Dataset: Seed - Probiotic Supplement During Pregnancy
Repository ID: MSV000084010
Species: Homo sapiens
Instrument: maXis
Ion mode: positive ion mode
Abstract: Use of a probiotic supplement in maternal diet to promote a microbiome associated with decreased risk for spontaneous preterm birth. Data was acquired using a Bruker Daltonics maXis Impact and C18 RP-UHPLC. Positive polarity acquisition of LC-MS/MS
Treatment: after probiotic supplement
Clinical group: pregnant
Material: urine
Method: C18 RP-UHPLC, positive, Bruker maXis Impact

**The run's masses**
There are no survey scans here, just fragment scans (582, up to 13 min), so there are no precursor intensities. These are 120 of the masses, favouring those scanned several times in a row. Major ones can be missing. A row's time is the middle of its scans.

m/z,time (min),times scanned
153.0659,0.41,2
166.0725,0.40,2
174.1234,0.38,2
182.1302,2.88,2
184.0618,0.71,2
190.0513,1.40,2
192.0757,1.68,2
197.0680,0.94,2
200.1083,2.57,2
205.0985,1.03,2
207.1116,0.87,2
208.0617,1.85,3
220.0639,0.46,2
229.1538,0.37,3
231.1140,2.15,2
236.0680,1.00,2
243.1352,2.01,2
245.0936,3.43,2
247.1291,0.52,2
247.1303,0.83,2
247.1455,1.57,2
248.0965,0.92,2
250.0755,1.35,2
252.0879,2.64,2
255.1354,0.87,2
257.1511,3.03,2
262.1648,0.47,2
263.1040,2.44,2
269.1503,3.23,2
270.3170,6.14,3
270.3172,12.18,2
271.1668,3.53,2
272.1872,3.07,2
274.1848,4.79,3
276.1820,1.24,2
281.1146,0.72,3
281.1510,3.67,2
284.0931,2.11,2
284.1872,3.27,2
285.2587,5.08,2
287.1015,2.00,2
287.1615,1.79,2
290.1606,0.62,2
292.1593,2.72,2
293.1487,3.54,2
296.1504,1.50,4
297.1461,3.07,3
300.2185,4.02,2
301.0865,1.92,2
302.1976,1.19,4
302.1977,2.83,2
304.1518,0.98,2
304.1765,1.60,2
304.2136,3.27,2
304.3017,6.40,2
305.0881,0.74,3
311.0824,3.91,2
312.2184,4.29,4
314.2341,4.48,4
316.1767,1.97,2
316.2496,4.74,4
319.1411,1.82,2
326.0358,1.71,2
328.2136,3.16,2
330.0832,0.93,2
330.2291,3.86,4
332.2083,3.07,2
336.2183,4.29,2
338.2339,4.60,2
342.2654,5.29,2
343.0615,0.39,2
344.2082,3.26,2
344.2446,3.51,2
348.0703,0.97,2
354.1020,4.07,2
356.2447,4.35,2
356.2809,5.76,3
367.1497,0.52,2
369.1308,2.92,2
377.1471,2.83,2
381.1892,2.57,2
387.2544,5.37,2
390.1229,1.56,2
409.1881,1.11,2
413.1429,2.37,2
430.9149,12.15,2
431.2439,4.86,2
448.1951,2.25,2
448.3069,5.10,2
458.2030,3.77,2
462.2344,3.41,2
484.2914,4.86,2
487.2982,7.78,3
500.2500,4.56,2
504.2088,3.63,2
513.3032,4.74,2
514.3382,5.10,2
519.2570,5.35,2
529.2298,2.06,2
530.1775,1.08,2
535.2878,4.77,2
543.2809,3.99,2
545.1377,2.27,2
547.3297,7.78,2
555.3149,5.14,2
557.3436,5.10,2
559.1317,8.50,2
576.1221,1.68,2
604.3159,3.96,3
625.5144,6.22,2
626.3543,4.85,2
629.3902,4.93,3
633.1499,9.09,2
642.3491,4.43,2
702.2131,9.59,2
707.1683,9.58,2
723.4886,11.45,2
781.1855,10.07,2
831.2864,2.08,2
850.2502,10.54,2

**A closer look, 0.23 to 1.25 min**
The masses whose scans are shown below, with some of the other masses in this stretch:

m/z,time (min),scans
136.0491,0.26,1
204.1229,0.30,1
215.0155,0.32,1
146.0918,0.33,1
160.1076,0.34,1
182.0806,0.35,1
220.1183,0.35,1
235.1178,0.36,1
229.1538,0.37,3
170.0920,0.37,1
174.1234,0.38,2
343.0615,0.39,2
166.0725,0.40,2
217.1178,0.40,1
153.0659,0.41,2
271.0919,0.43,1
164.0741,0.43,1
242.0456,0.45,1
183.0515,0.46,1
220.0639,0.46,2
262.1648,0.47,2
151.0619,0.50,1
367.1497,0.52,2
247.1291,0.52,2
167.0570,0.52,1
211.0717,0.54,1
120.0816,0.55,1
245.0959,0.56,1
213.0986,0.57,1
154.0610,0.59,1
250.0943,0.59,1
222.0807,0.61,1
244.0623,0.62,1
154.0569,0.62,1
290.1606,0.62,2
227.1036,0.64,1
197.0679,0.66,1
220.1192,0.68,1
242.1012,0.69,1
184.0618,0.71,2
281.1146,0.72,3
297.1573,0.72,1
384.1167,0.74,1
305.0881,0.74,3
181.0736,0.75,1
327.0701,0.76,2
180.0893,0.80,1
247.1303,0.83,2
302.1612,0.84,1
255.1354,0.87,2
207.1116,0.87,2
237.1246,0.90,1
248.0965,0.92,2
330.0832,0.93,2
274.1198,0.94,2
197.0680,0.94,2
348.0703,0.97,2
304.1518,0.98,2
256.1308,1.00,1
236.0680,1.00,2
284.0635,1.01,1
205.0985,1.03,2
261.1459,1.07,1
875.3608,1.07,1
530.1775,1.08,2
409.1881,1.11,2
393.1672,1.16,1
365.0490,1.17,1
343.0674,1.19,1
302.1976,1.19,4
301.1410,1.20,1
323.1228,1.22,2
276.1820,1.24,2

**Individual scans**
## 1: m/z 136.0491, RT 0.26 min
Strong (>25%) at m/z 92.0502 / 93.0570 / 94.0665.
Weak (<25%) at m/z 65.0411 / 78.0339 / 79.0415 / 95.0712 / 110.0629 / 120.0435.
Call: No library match. Formula: undetermined.

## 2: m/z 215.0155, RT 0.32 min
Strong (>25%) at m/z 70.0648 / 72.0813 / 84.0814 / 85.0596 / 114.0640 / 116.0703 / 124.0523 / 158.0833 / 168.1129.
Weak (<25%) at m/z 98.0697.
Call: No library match. Formula: undetermined.

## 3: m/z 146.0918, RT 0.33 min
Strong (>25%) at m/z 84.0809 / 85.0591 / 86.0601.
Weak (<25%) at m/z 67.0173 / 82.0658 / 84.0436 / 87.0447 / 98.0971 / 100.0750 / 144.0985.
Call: Best ion formula, uncertain: C5H12N3O2+. This scan alone may not settle the call.

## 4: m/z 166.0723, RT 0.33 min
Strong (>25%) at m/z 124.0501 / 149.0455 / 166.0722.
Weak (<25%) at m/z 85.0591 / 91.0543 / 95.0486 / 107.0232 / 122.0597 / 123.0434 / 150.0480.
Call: Composition C6H8N5O+; not identified further. This scan alone may not settle the call.

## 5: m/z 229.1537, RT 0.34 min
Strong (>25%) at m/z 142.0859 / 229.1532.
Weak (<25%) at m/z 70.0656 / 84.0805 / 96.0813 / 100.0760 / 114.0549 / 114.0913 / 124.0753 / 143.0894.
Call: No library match. Formula: undetermined. Small ions: 96.0813 C6H10N+, 70.0656 C4H8N+. Often a marker: 70.0656 (proline immonium); isomers are possible.

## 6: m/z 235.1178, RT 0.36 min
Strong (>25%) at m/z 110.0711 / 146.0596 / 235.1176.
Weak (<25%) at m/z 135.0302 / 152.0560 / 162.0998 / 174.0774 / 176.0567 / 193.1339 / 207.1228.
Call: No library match. Formula: undetermined.

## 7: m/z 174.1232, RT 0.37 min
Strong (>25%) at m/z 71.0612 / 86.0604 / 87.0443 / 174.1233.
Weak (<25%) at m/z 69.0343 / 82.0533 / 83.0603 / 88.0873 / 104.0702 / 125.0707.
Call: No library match. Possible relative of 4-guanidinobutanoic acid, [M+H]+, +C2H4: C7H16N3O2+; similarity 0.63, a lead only. Ranked ion formulas (unconfirmed): C7H16N3O2+ 0.37. Small ions: 104.0702 C4H10NO2+, 88.0873 C3H10N3+, 87.0443 C4H7O2+, 86.0604 C4H8NO+, 71.0612 C3H7N2+.

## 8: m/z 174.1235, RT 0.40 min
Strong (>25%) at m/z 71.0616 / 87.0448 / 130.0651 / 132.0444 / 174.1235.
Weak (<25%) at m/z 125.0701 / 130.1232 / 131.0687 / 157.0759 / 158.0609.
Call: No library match. Formula: undetermined. Small ions: 87.0448 C4H7O2+, 71.0616 C3H7N2+.

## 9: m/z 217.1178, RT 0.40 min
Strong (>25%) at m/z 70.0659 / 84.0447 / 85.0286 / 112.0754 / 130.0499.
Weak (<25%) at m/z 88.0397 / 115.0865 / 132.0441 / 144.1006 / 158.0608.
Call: [M+H]+ of C9H16N2O4; best candidate, uncertain: 2,5-Bis(acetylamino)pentanoic acid, CC(=O)NCCCC(NC(C)=O)C(=O)O. (p = 0.56).
Chance of each structure for C9H16N2O4 [M+H]+:
2,5-Bis(acetylamino)pentanoic acid, CC(=O)NCCCC(NC(C)=O)C(=O)O: 0.56
none of these: 0.44
Fragment ions:
70.0659 = C4H8N+
84.0447 = C4H6NO+
85.0286 = C4H5O2+
88.0397 = C3H6NO2+
112.0754 = C6H10NO+
115.0865 = C5H11N2O+
130.0499 = C5H8NO3+ (C4H9NO lost)

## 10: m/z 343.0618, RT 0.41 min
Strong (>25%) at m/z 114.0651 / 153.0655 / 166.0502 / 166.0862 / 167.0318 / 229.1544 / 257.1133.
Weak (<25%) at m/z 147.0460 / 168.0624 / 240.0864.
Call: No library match. Formula: undetermined.

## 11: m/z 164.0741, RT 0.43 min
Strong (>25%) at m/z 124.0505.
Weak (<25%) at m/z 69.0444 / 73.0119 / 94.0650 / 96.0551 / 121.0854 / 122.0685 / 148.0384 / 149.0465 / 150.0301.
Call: Best ion formula, uncertain: C6H14NO2S+. This scan alone may not settle the call. Much of the strong signal is not assigned to this ion.

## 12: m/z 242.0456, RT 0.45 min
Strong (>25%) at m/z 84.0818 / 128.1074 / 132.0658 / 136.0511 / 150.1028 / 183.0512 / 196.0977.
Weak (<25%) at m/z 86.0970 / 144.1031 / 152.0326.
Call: Likely formula C8H13NO4S ([M+Na]+, ion C8H13NNaO4S+). This ion alone may not settle the call. (p = 0.91).
Fragment ions:
84.0818 = C5H10N+
86.0970 = C5H12N+
132.0658 = C5H10NO3+
152.0326 = C5H7NNaO3+ (C3H6OS lost)

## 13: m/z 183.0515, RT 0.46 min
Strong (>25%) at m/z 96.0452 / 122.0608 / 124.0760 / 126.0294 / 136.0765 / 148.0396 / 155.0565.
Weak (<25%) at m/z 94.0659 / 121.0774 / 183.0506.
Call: Likely formula C6H6N4O3 ([M+H]+, ion C6H7N4O3+).

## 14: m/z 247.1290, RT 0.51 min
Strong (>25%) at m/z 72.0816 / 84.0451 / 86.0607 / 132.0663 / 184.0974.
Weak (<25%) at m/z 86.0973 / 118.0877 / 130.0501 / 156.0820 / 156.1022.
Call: [M+H]+ of C10H18N2O5; best candidate, uncertain: gamma-glutamylvaline, CC(C)C(NC(=O)CCC(N)C(=O)O)C(=O)O. (p = 0.51). Likely class: Carboxylic acids and derivatives.
Chance of each structure for C10H18N2O5 [M+H]+:
gamma-glutamylvaline, CC(C)C(NC(=O)CCC(N)C(=O)O)C(=O)O: 0.51
2-amino-5-[[(1S)-1-carboxybutyl]amino]-5-oxopentanoic acid, CCCC(NC(=O)CCC(N)C(=O)O)C(=O)O: 0.04
H-glu-val-oh, CC(C)C(NC(=O)C(N)CCC(=O)O)C(=O)O: 0.03
none of these: 0.42
Fragment ions:
72.0816 = C4H10N+
84.0451 = C4H6NO+
86.0607 = C4H8NO+
86.0973 = C5H12N+
118.0877 = C5H12NO2+
130.0501 = C5H8NO3+
132.0663 = C5H10NO3+
156.1022 = C8H14NO2+ (C2H5NO3 lost)
184.0974 = C9H14NO3+ (CH5NO2 lost)

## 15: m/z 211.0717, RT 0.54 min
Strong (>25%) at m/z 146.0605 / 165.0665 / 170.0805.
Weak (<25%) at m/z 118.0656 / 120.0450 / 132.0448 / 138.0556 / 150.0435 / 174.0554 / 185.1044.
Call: Composition C9H11N2O4+; not identified further. This scan alone may not settle the call.

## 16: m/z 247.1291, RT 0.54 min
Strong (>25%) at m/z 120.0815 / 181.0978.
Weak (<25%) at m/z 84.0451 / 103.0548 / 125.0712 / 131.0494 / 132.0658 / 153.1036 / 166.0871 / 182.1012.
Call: Likely formula C10H18N2O5 ([M+H]+, ion C10H19N2O5+). (p = 0.82).
Fragment ions:
84.0451 = C4H6NO+
103.0548 = C8H7+
120.0815 = C8H10N+
125.0712 = C6H9N2O+
131.0494 = C9H7O+
132.0658 = C5H10NO3+
153.1036 = C8H13N2O+ (C2H6O4 lost)
166.0871 = C9H12NO2+
181.0978 = C9H13N2O2+

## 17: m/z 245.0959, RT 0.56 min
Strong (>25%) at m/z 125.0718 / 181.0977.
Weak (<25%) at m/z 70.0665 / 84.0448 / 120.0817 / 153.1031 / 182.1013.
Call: [M+H]+ of C10H16N2O3S; a weak lead is Cyclo(L-Pro-OMet), C[S+]([O-])CCC1NC(=O)C2CCCN2C1=O or something close to it. (p = 0.63). Likely class: Carboxylic acids and derivatives.
Fragment ions:
125.0718 = C6H9N2O+
153.1031 = C8H13N2O+ (C2H4O2S lost)
181.0977 = C9H13N2O2+ (CH4OS lost)

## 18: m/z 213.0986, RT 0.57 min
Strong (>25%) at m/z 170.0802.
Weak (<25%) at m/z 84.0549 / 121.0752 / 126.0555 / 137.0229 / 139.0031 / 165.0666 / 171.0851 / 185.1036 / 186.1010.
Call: Best ion formula, uncertain: C8H13N4O3+. (p = 0.66).
Chance of each structure for C8H12N4O3 [M+H]+:
CN(C=O)c1c(N)n(C)c(=O)n(C)c1=O: 0.51
none of these: 0.49
Fragment ions:
126.0555 = C6H8NO2+ (C2H5N3O lost)
185.1036 = C7H13N4O2+ (CO lost)

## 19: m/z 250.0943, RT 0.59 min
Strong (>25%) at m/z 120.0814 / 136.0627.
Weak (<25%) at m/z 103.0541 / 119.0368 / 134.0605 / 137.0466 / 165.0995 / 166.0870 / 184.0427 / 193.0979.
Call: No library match. Ranked ion formulas (unconfirmed): C9H16NO7+ 0.40.

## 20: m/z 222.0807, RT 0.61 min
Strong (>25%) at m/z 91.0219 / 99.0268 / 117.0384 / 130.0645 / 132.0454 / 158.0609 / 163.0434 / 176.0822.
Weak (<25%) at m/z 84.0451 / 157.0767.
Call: Best ion formula, uncertain: C8H16NO4S+. This spectrum alone may not be enough to confirm it. (p = 0.79).
Chance of each structure for C8H15NO4S [M+H]+:
N-Acetyl-S- (3-hydroxypropyl)-cysteine, CC(=O)NC(CSCCCO)C(=O)O: 0.51
N-Acetyl-S-(2-hydroxypropyl)-cysteine, CC(=O)NC(CSCC(C)O)C(=O)O: 0.03
none of these: 0.46
Fragment ions:
84.0451 = C4H6NO+
91.0219 = C3H7OS+
99.0268 = C5H7S+
117.0384 = C5H9OS+
132.0454 = C8H6NO+
163.0434 = C6H11O3S+ (C2H5NO lost)

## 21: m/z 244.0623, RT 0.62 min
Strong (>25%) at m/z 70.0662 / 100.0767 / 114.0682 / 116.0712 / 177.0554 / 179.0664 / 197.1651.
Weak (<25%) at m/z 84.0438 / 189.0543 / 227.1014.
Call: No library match. Ranked ion formulas (unconfirmed): C13H10NO4+ 0.81. The first would be C13H9NO4 as [M+H]+. Small ions: 116.0712 C5H10NO2+.

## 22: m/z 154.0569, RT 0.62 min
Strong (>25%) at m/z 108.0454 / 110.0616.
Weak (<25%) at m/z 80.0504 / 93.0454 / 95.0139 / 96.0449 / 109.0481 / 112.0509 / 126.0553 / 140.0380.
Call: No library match. Formula: undetermined. Small ions: 80.0504 C5H6N+.

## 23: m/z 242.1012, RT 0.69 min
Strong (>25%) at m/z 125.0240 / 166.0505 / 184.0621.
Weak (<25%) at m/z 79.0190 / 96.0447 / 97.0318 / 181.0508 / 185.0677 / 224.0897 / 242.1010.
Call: Likely pantothenic acid, CC(C)(CO)C(O)C(=O)NCCC(=O)O (C9H17NO5, [M+Na]+). This ion alone may not settle the call. (p = 0.88).
Fragment ions:
79.0190 = C5H3O+
96.0447 = C5H6NO+
125.0240 = C6H5O3+
224.0897 = C9H15NNaO4+ (H2O lost)
242.1010 = C9H17NNaO5+ precursor

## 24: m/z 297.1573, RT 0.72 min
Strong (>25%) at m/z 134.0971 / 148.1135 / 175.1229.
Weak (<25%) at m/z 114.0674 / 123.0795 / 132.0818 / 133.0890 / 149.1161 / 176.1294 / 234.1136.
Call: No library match. Ranked ion formulas (unconfirmed): C13H21N4O4+ 0.21. Small ions: 148.1135 C10H14N+, 132.0818 C9H10N+.

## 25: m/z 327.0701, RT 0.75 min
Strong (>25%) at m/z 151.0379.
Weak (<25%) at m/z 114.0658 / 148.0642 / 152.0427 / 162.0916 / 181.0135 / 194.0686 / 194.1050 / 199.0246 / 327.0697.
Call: Likely formula C12H16O9 ([M+Na]+, ion C12H16NaO9+). This ion alone may not settle the call. (p = 0.71).
Fragment ions:
151.0379 = C6H8NaO3+
327.0697 = C12H16NaO9+ precursor

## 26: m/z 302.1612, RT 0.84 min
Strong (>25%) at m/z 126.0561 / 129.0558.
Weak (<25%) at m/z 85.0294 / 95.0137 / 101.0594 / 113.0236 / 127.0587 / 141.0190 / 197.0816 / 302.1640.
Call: Tentatively the lipid CAR 7:2;O2 (C14H23NO6, [M+H]+). (p = 0.70).
Fragment ions:
85.0294 = C4H5O2+
95.0137 = C5H3O2+
101.0594 = C5H9O2+
113.0236 = C5H5O3+
126.0561 = C6H8NO2+
129.0558 = C6H9O3+
141.0190 = C6H5O4+
197.0816 = C10H13O4+
302.1640 = C14H24NO6+ precursor

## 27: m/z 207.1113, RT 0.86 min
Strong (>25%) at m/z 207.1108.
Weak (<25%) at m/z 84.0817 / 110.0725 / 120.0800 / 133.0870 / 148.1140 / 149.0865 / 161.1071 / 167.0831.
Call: Composition C9H16N2NaO2+; not identified further. (p = 0.97). Likely class: Pyrrolidines. This ion alone may not settle the call.
Fragment ions:
84.0817 = C5H10N+
120.0800 = C6H11NNa+ (C3H5NO2 lost)
161.1071 = C8H14N2Na+ (CH2O2 lost)
207.1108 = C9H16N2NaO2+ precursor

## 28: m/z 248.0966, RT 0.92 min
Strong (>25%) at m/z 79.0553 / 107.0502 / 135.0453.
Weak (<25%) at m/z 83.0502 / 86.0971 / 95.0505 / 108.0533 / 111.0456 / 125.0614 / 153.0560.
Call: Best ion formula, uncertain: C10H18NO4S+. (p = 0.77).
Fragment ions:
79.0553 = C6H7+
83.0502 = C5H7O+
95.0505 = C6H7O+
107.0502 = C7H7O+
111.0456 = C6H7O2+
125.0614 = C7H9O2+
135.0453 = C8H7O2+
153.0560 = C8H9O3+

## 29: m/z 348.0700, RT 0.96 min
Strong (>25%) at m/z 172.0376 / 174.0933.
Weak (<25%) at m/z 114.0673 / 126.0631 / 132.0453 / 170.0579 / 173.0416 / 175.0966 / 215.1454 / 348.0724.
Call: Likely formula C14H15NO8 ([M+Na]+, ion C14H15NNaO8+). This ion alone may not settle the call. (p = 0.85).
Fragment ions:
132.0453 = C8H6NO+
170.0579 = C9H9NNaO+
172.0376 = C8H7NNaO2+
174.0933 = C11H12NO+
348.0724 = C14H15NNaO8+ precursor

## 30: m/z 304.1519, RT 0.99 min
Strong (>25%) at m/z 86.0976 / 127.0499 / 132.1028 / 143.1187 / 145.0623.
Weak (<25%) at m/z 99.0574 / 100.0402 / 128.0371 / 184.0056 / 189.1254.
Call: Likely formula C12H21N3O6 ([M+H]+, ion C12H22N3O6+). (p = 0.93).
Chance of each structure for C12H21N3O6 [M+H]+:
Asp-Gly-Leu, CC(C)CC(NC(=O)CNC(=O)C(N)CC(=O)O)C(=O)O: 0.16
Asp-Gly-Ile, CCC(C)C(NC(=O)CNC(=O)C(N)CC(=O)O)C(=O)O: 0.09
none of these: 0.75
Fragment ions:
86.0976 = C5H12N+
99.0574 = C4H7N2O+
100.0402 = C4H6NO2+
132.1028 = C6H14NO2+
143.1187 = C7H15N2O+
145.0623 = C5H9N2O3+
189.1254 = C8H17N2O3+

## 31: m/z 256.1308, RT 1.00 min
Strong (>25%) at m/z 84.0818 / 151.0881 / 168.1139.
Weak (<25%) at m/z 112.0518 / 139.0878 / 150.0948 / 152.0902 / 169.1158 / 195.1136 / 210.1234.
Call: Likely formula C11H17N3O4 ([M+H]+, ion C11H18N3O4+). (p = 0.95). Likely class: Carboxylic acids and derivatives.
Chance of each structure for C11H17N3O4 [M+H]+:
CC(=O)NC(CCCCNC(=O)CC#N)C(=O)O (in silico): 0.20
[C-]#[N+]CC(=O)NCCCCC(NC(C)=O)C(=O)O (in silico): 0.03
none of these: 0.77
Fragment ions:
84.0818 = C5H10N+
112.0518 = C4H6N3O+
139.0878 = C7H11N2O+
151.0881 = C8H11N2O+
168.1139 = C8H14N3O+ (C3H4O3 lost)
195.1136 = C10H15N2O2+ (CH3NO2 lost)

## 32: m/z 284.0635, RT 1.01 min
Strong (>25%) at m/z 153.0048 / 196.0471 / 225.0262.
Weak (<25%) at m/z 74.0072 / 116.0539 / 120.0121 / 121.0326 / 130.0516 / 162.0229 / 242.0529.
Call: Likely formula C9H17NO5S2 ([M+H]+, ion C9H18NO5S2+). (p = 1.00).
Chance of each structure for C9H17NO5S2 [M+H]+:
CC(=O)NC(CSCCCS(C)(=O)=O)C(=O)O (in silico): 0.17
none of these: 0.83
Fragment ions:
74.0072 = C2H4NS+
116.0539 = C5H10NS+
120.0121 = C3H6NO2S+
121.0326 = C4H9O2S+
130.0516 = C5H8NO3+
153.0048 = C4H9O2S2+
162.0229 = C5H8NO3S+
196.0471 = C6H14NO2S2+ (C3H4O3 lost)
225.0262 = C7H13O4S2+ (C2H5NO lost)
242.0529 = C7H16NO4S2+ (C2H2O lost)

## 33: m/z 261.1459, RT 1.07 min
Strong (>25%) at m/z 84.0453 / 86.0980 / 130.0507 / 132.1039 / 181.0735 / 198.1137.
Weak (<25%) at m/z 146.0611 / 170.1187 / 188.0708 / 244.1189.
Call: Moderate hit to gamma-Glutamylleucine, O=C(O)C(CC(C)C)NC(=O)CCC(N)C(=O)O; C11H20N2O5 as [M+H]+. The formula is firmer than the structure.
Fragment ions:
84.0453 = C4H6NO+
86.0980 = C5H12N+
130.0507 = C5H8NO3+
132.1039 = C6H14NO2+
170.1187 = C9H16NO2+ (C2H5NO3 lost)
198.1137 = C10H16NO3+ (CH5NO2 lost)
244.1189 = C11H18NO5+ (NH3 lost)

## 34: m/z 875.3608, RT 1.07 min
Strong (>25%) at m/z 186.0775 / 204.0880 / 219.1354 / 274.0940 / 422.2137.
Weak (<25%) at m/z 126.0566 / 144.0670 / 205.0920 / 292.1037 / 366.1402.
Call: Best ion formula, uncertain: C34H59N4O22+. (p = 0.58).
Fragment ions:
126.0566 = C6H8NO2+
144.0670 = C6H10NO3+
186.0775 = C8H12NO4+
204.0880 = C8H14NO5+
219.1354 = C9H19N2O4+
274.0940 = C11H16NO7+

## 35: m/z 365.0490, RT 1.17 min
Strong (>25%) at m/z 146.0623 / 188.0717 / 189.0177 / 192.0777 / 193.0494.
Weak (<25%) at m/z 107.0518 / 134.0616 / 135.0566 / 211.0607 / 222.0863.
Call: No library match. Formula: undetermined. Mass differences fit C6H8O6 to 189.0177.

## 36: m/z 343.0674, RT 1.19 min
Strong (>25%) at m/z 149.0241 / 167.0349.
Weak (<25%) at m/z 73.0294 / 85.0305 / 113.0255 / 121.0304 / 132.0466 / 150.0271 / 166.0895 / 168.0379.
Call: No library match. Formula: undetermined. Mass differences fit C6H8O6 to 167.0349. Small ions: 113.0255 C5H5O3+, 85.0305 C4H5O2+.

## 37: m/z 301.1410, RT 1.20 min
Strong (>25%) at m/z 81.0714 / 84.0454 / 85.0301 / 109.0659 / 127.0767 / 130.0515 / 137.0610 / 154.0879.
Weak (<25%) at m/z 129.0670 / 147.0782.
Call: Likely formula C13H20N2O6 ([M+H]+, ion C13H21N2O6+). (p = 0.92).
Fragment ions:
81.0714 = C6H9+
84.0454 = C4H6NO+
85.0301 = C4H5O2+
109.0659 = C7H9O+
127.0767 = C7H11O2+
129.0670 = C5H9N2O2+
130.0515 = C5H8NO3+
137.0610 = C8H9O2+
147.0782 = C5H11N2O3+
154.0879 = C8H12NO2+

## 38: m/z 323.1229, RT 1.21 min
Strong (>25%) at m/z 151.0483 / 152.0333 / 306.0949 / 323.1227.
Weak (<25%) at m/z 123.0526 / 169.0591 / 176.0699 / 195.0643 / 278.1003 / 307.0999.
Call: Comes out with scan 37, and together they fit one molecule, C13H20N2O6, as [M+H]+ there and [M+Na]+ here. That would make the ion C13H20N2NaO6+.
Fragment ions:
123.0526 = C4H8N2NaO+
151.0483 = C5H8N2NaO2+
152.0333 = C5H7NNaO3+
169.0591 = C5H10N2NaO3+
176.0699 = C8H11NNaO2+
278.1003 = C12H17NNaO5+ (CH3NO lost)
306.0949 = C13H17NNaO6+ (NH3 lost)
323.1227 = C13H20N2NaO6+ precursor

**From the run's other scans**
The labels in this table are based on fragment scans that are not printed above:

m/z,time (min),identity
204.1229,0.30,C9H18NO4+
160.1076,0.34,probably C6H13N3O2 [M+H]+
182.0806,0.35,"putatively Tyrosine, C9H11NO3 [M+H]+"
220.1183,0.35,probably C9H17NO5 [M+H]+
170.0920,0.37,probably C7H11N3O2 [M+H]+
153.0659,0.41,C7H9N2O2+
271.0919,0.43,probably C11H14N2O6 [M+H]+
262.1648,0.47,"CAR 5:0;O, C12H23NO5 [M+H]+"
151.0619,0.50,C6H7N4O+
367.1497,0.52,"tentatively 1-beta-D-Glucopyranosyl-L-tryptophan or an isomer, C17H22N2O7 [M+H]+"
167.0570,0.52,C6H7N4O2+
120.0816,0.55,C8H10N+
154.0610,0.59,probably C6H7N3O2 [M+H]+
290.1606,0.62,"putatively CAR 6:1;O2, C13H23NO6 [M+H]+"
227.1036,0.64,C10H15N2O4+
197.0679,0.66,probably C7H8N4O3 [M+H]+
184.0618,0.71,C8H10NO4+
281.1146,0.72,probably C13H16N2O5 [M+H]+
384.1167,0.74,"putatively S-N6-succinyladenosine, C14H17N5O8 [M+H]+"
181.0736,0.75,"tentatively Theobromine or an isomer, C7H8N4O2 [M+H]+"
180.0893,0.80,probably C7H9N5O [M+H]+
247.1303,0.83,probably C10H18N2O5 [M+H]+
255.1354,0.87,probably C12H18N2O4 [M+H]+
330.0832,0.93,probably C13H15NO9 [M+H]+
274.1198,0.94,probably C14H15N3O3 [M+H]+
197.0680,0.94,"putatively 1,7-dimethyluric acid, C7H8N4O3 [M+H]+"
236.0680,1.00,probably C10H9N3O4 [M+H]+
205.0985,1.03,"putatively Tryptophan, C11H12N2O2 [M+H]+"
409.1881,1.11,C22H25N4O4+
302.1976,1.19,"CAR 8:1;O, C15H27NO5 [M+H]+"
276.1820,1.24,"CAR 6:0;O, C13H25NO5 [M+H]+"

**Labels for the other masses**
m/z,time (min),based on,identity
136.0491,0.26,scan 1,no label
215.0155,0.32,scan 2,no label
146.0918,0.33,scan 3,tentatively C5H12N3O2+
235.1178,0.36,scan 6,no label
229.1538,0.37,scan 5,no label
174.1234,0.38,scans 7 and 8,no label
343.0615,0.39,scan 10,no label
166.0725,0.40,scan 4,probably C6H8N5O+
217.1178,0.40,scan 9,"tentatively 2,5-Bis(acetylamino)pentanoic acid, C9H16N2O4 [M+H]+"
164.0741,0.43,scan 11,tentatively C6H14NO2S+ (the spectrum may be mixed)
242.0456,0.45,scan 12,probably C8H13NO4S [M+Na]+
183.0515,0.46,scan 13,probably C6H6N4O3 [M+H]+
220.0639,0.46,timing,probably [M+H]+ of the molecule that gives 242.0456 (C8H13NO4S)
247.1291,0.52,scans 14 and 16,"tentatively gamma-glutamylvaline, C10H18N2O5 [M+H]+"
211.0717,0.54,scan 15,probably C9H11N2O4+
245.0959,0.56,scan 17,"tentatively Cyclo(L-Pro-OMet) or an isomer, C10H16N2O3S [M+H]+"
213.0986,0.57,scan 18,tentatively C8H13N4O3+
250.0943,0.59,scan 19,no label
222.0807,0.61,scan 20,tentatively C8H16NO4S+
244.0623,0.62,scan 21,no label
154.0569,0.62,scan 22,no label
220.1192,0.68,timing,probably [M+H]+ of the molecule that gives 242.1012 (likely pantothenic acid)
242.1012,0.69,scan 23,"likely pantothenic acid, C9H17NO5 [M+Na]+"
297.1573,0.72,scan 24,no label
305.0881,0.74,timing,probably [M+H]+ of the molecule that gives 327.0701 (C12H16O9)
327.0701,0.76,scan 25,probably C12H16O9 [M+Na]+
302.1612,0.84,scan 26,"tentatively CAR 7:2;O2, C14H23NO6 [M+H]+"
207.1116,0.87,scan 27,probably C9H16N2NaO2+
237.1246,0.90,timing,probably [M+H-H2O]+ of the molecule that gives 255.1354 (C12H18N2O4)
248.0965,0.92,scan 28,tentatively C10H18NO4S+
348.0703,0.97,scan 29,probably C14H15NO8 [M+Na]+
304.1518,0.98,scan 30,probably C12H21N3O6 [M+H]+
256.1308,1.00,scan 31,probably C11H17N3O4 [M+H]+
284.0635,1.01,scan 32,probably C9H17NO5S2 [M+H]+
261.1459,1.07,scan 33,"tentatively gamma-Glutamylleucine or an isomer, C11H20N2O5 [M+H]+"
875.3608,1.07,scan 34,tentatively C34H59N4O22+
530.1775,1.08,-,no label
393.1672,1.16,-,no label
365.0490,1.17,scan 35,no label
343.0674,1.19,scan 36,no label
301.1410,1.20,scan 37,probably C13H20N2O6 [M+H]+
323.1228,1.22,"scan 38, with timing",probably [M+Na]+ of the molecule that gives 301.1410 (C13H20N2O6)

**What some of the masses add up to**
- At 0.45 min, 2 masses probably come from one molecule, C8H13NO4S: 242.0456 [M+Na]+ and 220.0639 [M+H]+.
- At 0.69 min, 2 masses probably come from one molecule, likely pantothenic acid (C9H17NO5): 242.1012 [M+Na]+ and 220.1192 [M+H]+.
- At 0.76 min, 2 masses probably come from one molecule, C12H16O9: 327.0701 [M+Na]+ and 305.0881 [M+H]+.
- At 0.87 min, 2 masses probably come from one molecule, C12H18N2O4: 255.1354 [M+H]+ and 237.1246 [M+H-H2O]+.
- At 1.20 min, 2 masses probably come from one molecule, C13H20N2O6: 301.1410 [M+H]+ and 323.1228 [M+Na]+.